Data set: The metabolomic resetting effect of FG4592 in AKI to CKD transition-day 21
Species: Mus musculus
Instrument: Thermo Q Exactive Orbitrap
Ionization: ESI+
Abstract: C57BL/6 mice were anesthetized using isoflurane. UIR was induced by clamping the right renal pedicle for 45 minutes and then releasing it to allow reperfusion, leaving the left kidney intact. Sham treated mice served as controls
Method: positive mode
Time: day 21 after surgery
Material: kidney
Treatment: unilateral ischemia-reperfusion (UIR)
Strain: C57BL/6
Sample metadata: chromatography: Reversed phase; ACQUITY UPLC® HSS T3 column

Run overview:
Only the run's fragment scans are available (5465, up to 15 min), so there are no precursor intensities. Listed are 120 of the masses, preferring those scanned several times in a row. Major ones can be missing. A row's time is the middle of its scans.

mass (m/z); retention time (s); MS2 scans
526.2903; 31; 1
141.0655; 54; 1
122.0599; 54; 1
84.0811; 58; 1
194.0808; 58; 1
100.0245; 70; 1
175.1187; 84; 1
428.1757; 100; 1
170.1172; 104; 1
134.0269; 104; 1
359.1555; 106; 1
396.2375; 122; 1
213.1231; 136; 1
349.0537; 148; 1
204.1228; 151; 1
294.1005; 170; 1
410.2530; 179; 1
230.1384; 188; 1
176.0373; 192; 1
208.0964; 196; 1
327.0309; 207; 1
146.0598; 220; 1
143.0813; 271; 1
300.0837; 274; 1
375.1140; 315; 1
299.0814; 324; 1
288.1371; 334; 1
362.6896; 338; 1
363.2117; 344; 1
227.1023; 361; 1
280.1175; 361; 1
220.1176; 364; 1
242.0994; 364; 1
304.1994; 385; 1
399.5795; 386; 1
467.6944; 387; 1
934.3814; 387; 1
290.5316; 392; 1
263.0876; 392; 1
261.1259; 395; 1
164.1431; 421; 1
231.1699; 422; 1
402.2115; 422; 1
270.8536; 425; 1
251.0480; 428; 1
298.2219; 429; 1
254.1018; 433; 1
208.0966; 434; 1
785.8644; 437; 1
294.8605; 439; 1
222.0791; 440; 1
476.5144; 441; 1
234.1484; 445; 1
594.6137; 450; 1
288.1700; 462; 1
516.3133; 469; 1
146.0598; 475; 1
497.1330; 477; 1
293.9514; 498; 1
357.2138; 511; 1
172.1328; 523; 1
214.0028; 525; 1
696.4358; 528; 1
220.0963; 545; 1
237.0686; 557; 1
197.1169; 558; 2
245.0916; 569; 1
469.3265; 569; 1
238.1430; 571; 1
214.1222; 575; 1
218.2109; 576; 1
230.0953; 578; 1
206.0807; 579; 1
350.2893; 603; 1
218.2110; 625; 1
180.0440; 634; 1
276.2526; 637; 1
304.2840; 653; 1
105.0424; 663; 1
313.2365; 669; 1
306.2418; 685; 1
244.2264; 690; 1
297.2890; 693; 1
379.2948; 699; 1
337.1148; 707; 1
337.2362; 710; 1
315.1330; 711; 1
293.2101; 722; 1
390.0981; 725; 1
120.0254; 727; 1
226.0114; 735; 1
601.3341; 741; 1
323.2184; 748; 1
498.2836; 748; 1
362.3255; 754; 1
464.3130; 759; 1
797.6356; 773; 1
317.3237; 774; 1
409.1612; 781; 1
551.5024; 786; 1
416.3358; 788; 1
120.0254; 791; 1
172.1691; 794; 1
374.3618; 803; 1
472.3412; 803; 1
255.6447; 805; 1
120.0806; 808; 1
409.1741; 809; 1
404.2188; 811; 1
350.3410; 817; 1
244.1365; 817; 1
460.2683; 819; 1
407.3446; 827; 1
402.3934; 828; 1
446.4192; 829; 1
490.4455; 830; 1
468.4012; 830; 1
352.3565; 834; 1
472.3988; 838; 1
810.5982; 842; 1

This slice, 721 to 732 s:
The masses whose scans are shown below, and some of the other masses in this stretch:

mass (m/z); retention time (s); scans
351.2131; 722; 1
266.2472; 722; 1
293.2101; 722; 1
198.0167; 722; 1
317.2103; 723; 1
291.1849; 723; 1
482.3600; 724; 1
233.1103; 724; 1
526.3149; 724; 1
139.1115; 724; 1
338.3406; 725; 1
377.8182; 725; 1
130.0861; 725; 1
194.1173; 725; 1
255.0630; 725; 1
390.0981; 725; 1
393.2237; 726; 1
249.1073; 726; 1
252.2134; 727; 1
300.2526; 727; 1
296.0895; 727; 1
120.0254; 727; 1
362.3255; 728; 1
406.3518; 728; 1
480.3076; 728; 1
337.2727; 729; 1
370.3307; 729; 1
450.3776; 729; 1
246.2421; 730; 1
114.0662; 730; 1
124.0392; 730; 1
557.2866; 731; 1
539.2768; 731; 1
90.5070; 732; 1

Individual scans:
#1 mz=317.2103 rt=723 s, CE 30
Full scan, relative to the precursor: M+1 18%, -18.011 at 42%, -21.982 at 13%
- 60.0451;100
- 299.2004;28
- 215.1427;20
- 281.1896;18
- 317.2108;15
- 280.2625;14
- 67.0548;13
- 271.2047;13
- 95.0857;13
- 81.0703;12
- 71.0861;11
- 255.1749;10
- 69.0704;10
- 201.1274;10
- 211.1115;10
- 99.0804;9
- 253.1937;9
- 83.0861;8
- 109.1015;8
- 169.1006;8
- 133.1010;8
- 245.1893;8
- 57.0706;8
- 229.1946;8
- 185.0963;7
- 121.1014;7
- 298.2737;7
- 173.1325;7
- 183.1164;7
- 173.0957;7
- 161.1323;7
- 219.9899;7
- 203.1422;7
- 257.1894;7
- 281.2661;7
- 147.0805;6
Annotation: Ion formula C20H29O3+; adduct and structure open. Confidence 0.99.
Peak formulas, by exact mass:
  317.2108 C20H29O3+ (precursor)
  299.2004 C20H27O2+ (H2O lost)
  281.1896 C20H25O+ (2 H2O lost)
  257.1894 C18H25O+ (C2H4O2 lost)
  255.1749 C18H23O+ (C2H6O2 lost)
  229.1946 C17H25+ (C3H4O3 lost)
  215.1427 C15H19O+ (C5H10O2 lost)
  201.1274 C14H17O+ (C6H12O2 lost)
  185.0963 C13H13O+ (C7H16O2 lost)
  183.1164 C14H15+ (C6H14O3 lost)
  173.1325 C13H17+ (C7H12O3 lost)
  173.0957 C12H13O+ (C8H16O2 lost)
  169.1006 C13H13+ (C7H16O3 lost)
  161.1323 C12H17+ (C8H12O3 lost)
  147.0805 C10H11O+ (C10H18O2 lost)
  133.1010 C10H13+ (C10H16O3 lost)
  121.1014 C9H13+ (C11H16O3 lost)
  109.1015 C8H13+
  99.0804 C6H11O+
  95.0857 C7H11+
  83.0861 C6H11+
  81.0703 C6H9+
  71.0861 C5H11+
  69.0704 C5H9+
  67.0548 C5H7+
  57.0706 C4H9+

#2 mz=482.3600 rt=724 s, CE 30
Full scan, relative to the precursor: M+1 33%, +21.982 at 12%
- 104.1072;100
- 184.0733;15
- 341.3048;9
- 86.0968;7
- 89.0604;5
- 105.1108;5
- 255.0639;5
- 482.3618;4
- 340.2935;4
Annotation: C24H52NO6P, seen as [M+H]+: LPC O-16:0. Belongs to ether lysophosphatidylcholine.
Peak formulas, by exact mass:
  482.3618 C24H53NO6P+ (precursor)
  184.0733 C5H15NO4P+
  104.1072 C5H14NO+
  86.0968 C5H12N+

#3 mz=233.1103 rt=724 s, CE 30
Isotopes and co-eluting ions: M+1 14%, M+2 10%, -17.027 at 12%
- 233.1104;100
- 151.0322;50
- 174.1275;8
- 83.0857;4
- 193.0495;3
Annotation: Likely formula C13H16N2S ([M+H]+, ion C13H17N2S+). Confidence 0.98.
Ranked candidates for C13H16N2S [M+H]+:
  N-Cyclohexyl-1,3-benzothiazol-2-amine, c1ccc2sc(NC3CCCCC3)nc2c1 30%
  none of these 70%
Peak formulas, by exact mass:
  233.1104 C13H17N2S+ (precursor)
  174.1275 C12H16N+ (CHNS lost)
  151.0322 C7H7N2S+ (C6H10 lost)
  83.0857 C6H11+ (C7H6N2S lost)

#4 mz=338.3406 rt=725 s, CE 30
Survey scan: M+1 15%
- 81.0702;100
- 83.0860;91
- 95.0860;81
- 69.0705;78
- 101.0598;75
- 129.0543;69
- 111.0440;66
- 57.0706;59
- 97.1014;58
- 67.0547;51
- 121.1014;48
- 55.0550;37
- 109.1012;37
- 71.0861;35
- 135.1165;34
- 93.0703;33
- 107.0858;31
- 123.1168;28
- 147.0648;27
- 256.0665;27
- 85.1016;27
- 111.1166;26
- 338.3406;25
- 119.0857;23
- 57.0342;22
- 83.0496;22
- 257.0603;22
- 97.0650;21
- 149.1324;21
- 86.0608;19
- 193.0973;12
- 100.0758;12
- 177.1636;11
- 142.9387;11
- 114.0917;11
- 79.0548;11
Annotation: Likely the lipid FA 22:1 amide (C22H43NO, [M+H]+). Confidence 0.80.
Peak formulas, by exact mass:
  338.3406 C22H44NO+ (precursor)
  177.1636 C13H21+
  149.1324 C11H17+
  135.1165 C10H15+
  123.1168 C9H15+
  121.1014 C9H13+
  119.0857 C9H11+
  114.0917 C6H12NO+
  111.1166 C8H15+
  109.1012 C8H13+
  107.0858 C8H11+
  100.0758 C5H10NO+
  97.1014 C7H13+
  97.0650 C6H9O+
  95.0860 C7H11+
  93.0703 C7H9+
  86.0608 C4H8NO+
  85.1016 C6H13+
  83.0860 C6H11+
  83.0496 C5H7O+
  81.0702 C6H9+
  79.0548 C6H7+
  71.0861 C5H11+
  69.0705 C5H9+
  67.0547 C5H7+
  57.0706 C4H9+
  57.0342 C3H5O+
  55.0550 C4H7+

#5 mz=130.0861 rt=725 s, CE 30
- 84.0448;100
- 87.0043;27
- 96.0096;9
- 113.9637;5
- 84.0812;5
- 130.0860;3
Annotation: Ion formula C6H12NO2+; adduct and structure open. May be an in-source fragment. Confidence 1.00.
Peak formulas, by exact mass:
  130.0860 C6H12NO2+ (precursor)
  84.0812 C5H10N+ (CH2O2 lost)
  84.0448 C4H6NO+ (C2H6O lost)

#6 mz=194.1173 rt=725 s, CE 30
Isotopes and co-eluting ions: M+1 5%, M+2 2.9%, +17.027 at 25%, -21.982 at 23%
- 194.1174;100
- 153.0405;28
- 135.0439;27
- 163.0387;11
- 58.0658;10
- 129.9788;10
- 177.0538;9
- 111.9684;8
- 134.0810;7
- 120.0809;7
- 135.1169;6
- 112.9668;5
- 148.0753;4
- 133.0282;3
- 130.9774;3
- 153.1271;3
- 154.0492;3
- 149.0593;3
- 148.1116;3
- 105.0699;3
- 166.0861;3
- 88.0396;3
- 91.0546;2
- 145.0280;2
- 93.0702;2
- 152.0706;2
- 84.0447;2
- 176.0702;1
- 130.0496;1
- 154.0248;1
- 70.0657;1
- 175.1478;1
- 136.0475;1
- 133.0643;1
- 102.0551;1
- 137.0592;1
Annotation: Ion formula probably C11H16NO2+.

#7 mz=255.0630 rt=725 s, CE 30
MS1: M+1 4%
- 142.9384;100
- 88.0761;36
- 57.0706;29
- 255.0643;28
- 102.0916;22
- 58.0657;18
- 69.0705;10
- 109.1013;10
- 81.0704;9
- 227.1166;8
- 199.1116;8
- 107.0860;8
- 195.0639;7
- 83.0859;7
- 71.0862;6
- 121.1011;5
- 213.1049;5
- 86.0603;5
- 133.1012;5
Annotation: By mass alone: 102.0916 C5H12NO+, 88.0761 C4H10NO+, 86.0603 C4H8NO+, 83.0859 C6H11+, 81.0704 C6H9+, 71.0862 C5H11+, 69.0705 C5H9+, 58.0657 C3H8N+.

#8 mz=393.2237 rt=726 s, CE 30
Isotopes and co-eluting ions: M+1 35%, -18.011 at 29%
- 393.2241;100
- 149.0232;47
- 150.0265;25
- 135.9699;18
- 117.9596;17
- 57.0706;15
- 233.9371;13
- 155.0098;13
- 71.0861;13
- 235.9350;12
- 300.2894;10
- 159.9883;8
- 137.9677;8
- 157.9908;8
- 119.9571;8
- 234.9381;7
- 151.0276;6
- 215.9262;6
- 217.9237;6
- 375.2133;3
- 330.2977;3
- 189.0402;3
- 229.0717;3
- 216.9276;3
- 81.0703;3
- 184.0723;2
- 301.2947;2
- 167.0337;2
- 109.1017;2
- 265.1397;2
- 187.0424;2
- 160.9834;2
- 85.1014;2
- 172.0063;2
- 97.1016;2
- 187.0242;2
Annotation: Ion formula probably C20H34NaO6+. The call may need more than this one scan.

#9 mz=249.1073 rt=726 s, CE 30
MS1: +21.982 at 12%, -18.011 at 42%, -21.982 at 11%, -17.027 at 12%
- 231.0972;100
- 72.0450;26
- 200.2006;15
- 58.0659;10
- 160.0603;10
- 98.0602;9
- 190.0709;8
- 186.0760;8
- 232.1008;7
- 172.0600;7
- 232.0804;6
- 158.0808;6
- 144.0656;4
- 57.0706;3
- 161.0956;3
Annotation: Likely formula C9H16N2O6 ([M+H]+, ion C9H17N2O6+). Confidence 0.85.
Peak formulas, by exact mass:
  231.0972 C9H15N2O5+ (H2O lost)
  190.0709 C7H12NO5+ (C2H5NO lost)
  186.0760 C8H12NO4+ (CH5NO2 lost)
  172.0600 C7H10NO4+ (C2H7NO2 lost)
  160.0603 C6H10NO4+ (C3H7NO2 lost)
  158.0808 C7H12NO3+ (C2H5NO3 lost)
  98.0602 C5H8NO+ (C4H9NO5 lost)
  72.0450 C3H6NO+ (C6H11NO5 lost)
  58.0659 C3H8N+ (C6H9NO6 lost)

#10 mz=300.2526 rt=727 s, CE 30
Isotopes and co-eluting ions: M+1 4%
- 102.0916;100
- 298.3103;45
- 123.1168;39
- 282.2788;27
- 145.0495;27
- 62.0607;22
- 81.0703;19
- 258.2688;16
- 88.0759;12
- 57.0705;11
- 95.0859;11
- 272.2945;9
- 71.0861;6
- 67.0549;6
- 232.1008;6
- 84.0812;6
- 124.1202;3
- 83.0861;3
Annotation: Ion formula probably C17H34NO3+. Confidence 0.81.
Peak formulas, by exact mass:
  123.1168 C9H15+ (C8H19NO3 lost)
  95.0859 C7H11+
  81.0703 C6H9+
  71.0861 C5H11+
  67.0549 C5H7+
  57.0705 C4H9+

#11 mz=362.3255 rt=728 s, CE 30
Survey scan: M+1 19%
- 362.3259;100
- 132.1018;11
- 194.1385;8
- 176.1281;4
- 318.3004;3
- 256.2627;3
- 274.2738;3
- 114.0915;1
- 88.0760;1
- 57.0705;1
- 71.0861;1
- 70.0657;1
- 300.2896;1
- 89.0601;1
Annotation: Ion formula C20H44NO4+; adduct and structure open. Confidence 1.00. Likely class: Organooxygen compounds.
Peak formulas, by exact mass:
  362.3259 C20H44NO4+ (precursor)
  318.3004 C18H40NO3+ (C2H4O lost)
  300.2896 C18H38NO2+ (C2H6O2 lost)
  274.2738 C16H36NO2+ (C4H8O2 lost)
  194.1385 C8H20NO4+ (C12H24 lost)
  176.1281 C8H18NO3+ (C12H26O lost)
  132.1018 C6H14NO2+
  114.0915 C6H12NO+
  88.0760 C4H10NO+
  71.0861 C5H11+
  70.0657 C4H8N+
  57.0705 C4H9+

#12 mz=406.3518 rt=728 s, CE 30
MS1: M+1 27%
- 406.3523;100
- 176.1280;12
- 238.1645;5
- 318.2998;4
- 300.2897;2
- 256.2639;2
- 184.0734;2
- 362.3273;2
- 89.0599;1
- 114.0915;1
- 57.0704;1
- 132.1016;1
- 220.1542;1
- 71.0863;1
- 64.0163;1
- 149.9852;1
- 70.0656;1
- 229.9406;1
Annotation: Ion formula C22H48NO5+; adduct and structure open. Confidence 0.99. Likely class: Organonitrogen compounds.
Peak formulas, by exact mass:
  406.3523 C22H48NO5+ (precursor)
  362.3273 C20H44NO4+ (C2H4O lost)
  318.2998 C18H40NO3+ (C4H8O2 lost)
  300.2897 C18H38NO2+ (C4H10O3 lost)
  256.2639 C16H34NO+ (C6H14O4 lost)
  238.1645 C10H24NO5+ (C12H24 lost)
  220.1542 C10H22NO4+ (C12H26O lost)
  176.1280 C8H18NO3+
  132.1016 C6H14NO2+
  114.0915 C6H12NO+
  71.0863 C5H11+
  70.0656 C4H8N+
  57.0704 C4H9+

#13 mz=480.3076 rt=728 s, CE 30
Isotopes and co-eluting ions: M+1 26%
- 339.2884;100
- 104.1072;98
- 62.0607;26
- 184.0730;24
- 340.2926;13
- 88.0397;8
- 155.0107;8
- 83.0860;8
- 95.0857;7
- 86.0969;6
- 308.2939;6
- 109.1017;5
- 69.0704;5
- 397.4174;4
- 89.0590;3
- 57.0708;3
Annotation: Ion formula C23H47NO7P+; adduct and structure open. Confidence 1.00. Likely class: Glycerophospholipids.
Peak formulas, by exact mass:
  184.0730 C5H15NO4P+
  155.0107 C3H8O5P+
  109.1017 C8H13+
  104.1072 C5H14NO+
  95.0857 C7H11+
  88.0397 C3H6NO2+
  86.0969 C5H12N+
  83.0860 C6H11+
  69.0704 C5H9+
  62.0607 C2H8NO+

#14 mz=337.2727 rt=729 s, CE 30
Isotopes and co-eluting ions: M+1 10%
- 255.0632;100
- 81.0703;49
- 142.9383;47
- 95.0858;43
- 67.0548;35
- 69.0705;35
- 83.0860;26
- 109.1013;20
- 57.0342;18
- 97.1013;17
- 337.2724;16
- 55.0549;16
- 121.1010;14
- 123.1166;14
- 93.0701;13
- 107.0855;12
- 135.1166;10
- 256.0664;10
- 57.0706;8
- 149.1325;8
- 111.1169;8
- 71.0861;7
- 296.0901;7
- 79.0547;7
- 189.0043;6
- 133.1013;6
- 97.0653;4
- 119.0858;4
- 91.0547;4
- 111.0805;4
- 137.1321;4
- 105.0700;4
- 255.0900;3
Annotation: Ion formula C21H37O3+; adduct and structure open. Confidence 1.00.
Peak formulas, by exact mass:
  337.2724 C21H37O3+ (precursor)
  149.1325 C11H17+ (C10H20O3 lost)
  135.1166 C10H15+
  133.1013 C10H13+
  123.1166 C9H15+
  121.1010 C9H13+
  111.1169 C8H15+
  109.1013 C8H13+
  107.0855 C8H11+
  97.1013 C7H13+
  95.0858 C7H11+
  93.0701 C7H9+
  83.0860 C6H11+
  81.0703 C6H9+
  79.0547 C6H7+
  71.0861 C5H11+
  69.0705 C5H9+
  67.0548 C5H7+
  57.0706 C4H9+
  57.0342 C3H5O+
  55.0549 C4H7+

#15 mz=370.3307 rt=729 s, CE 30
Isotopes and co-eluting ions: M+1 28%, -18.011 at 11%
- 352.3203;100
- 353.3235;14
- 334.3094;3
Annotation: Ion formula C22H44NO3+; adduct and structure open. Confidence 0.99.
Peak formulas, by exact mass:
  352.3203 C22H42NO2+ (H2O lost)

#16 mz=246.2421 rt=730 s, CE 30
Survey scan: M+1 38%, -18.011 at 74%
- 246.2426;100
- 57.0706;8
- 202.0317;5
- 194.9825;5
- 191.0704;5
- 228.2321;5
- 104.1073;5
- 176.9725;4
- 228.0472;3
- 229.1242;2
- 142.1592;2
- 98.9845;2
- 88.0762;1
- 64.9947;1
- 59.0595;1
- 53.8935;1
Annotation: Losses from the precursor: H2O to 228.2321. By mass alone: 142.1592 C9H20N+, 104.1073 C5H14NO+, 88.0762 C4H10NO+. Commonly read as 104.1073 (choline), though other structures fit.

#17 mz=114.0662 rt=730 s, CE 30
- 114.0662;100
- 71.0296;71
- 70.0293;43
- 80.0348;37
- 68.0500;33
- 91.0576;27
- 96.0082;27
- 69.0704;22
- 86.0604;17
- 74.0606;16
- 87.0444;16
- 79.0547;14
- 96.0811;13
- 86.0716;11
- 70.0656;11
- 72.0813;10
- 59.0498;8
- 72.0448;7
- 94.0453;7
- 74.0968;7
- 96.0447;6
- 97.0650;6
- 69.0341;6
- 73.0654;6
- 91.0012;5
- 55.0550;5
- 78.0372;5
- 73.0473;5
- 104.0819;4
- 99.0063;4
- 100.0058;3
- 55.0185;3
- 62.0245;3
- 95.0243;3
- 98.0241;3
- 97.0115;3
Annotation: Ion formula probably C4H8N3O+. The call may need more than this one scan. The spectrum may be mixed.

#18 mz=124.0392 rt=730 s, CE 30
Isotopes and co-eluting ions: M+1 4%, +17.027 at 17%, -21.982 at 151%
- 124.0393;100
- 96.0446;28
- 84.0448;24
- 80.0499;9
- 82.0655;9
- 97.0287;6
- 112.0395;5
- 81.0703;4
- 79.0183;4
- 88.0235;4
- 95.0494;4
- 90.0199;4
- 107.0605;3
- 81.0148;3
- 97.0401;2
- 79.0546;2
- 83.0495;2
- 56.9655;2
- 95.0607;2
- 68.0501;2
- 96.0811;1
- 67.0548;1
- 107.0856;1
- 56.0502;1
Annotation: Ion formula C6H6NO2+; adduct and structure open. Confidence 1.00.
Peak formulas, by exact mass:
  124.0393 C6H6NO2+ (precursor)
  97.0287 C5H5O2+ (HCN lost)
  96.0446 C5H6NO+ (CO lost)
  80.0499 C5H6N+ (CO2 lost)
  79.0183 C5H3O+ (CH3NO lost)
  68.0501 C4H6N+ (C2O2 lost)

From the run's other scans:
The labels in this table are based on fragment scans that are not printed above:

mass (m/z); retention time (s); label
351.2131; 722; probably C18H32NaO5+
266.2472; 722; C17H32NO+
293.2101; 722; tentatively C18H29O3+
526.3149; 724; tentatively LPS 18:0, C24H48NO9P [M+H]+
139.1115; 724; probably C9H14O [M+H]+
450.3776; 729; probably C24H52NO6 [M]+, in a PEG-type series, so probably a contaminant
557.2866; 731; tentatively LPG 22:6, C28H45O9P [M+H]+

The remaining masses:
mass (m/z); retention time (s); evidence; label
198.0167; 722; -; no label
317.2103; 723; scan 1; C20H29O3+
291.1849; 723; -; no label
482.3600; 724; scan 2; putatively LPC O-16:0, C24H52NO6P [M+H]+
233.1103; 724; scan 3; probably C13H16N2S [M+H]+
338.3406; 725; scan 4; likely FA 22:1 amide, C22H43NO [M+H]+, usually a lab contaminant
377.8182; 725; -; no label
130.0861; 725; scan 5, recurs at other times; C6H12NO2+ (perhaps background, or a peak's tail)
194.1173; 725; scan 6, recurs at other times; tentatively C11H16NO2+ (perhaps background, or a peak's tail)
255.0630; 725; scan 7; no label
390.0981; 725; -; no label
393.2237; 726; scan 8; tentatively C20H34NaO6+
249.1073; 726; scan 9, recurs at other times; probably C9H16N2O6 [M+H]+ (perhaps background, or a peak's tail)
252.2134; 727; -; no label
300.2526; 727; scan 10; tentatively C17H34NO3+
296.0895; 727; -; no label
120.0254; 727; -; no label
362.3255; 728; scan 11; C20H44NO4+
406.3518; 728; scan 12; C22H48NO5+, in a PEG-type series, so probably a contaminant
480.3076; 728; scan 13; C23H47NO7P+
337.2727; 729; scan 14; C21H37O3+
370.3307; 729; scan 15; C22H44NO3+
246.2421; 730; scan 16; no label
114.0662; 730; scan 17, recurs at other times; tentatively C4H8N3O+ (the spectrum may be mixed) (perhaps background, or a peak's tail)
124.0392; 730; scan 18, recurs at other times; C6H6NO2+ (perhaps background, or a peak's tail)
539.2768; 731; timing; probably [M+H-H2O]+ of the molecule that gives 557.2866 (tentatively LPG 22:6)
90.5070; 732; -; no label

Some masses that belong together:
- At 731 s, 2 masses probably come from one molecule, tentatively LPG 22:6 (C28H45O9P): 557.2866 [M+H]+ and 539.2768 [M+H-H2O]+.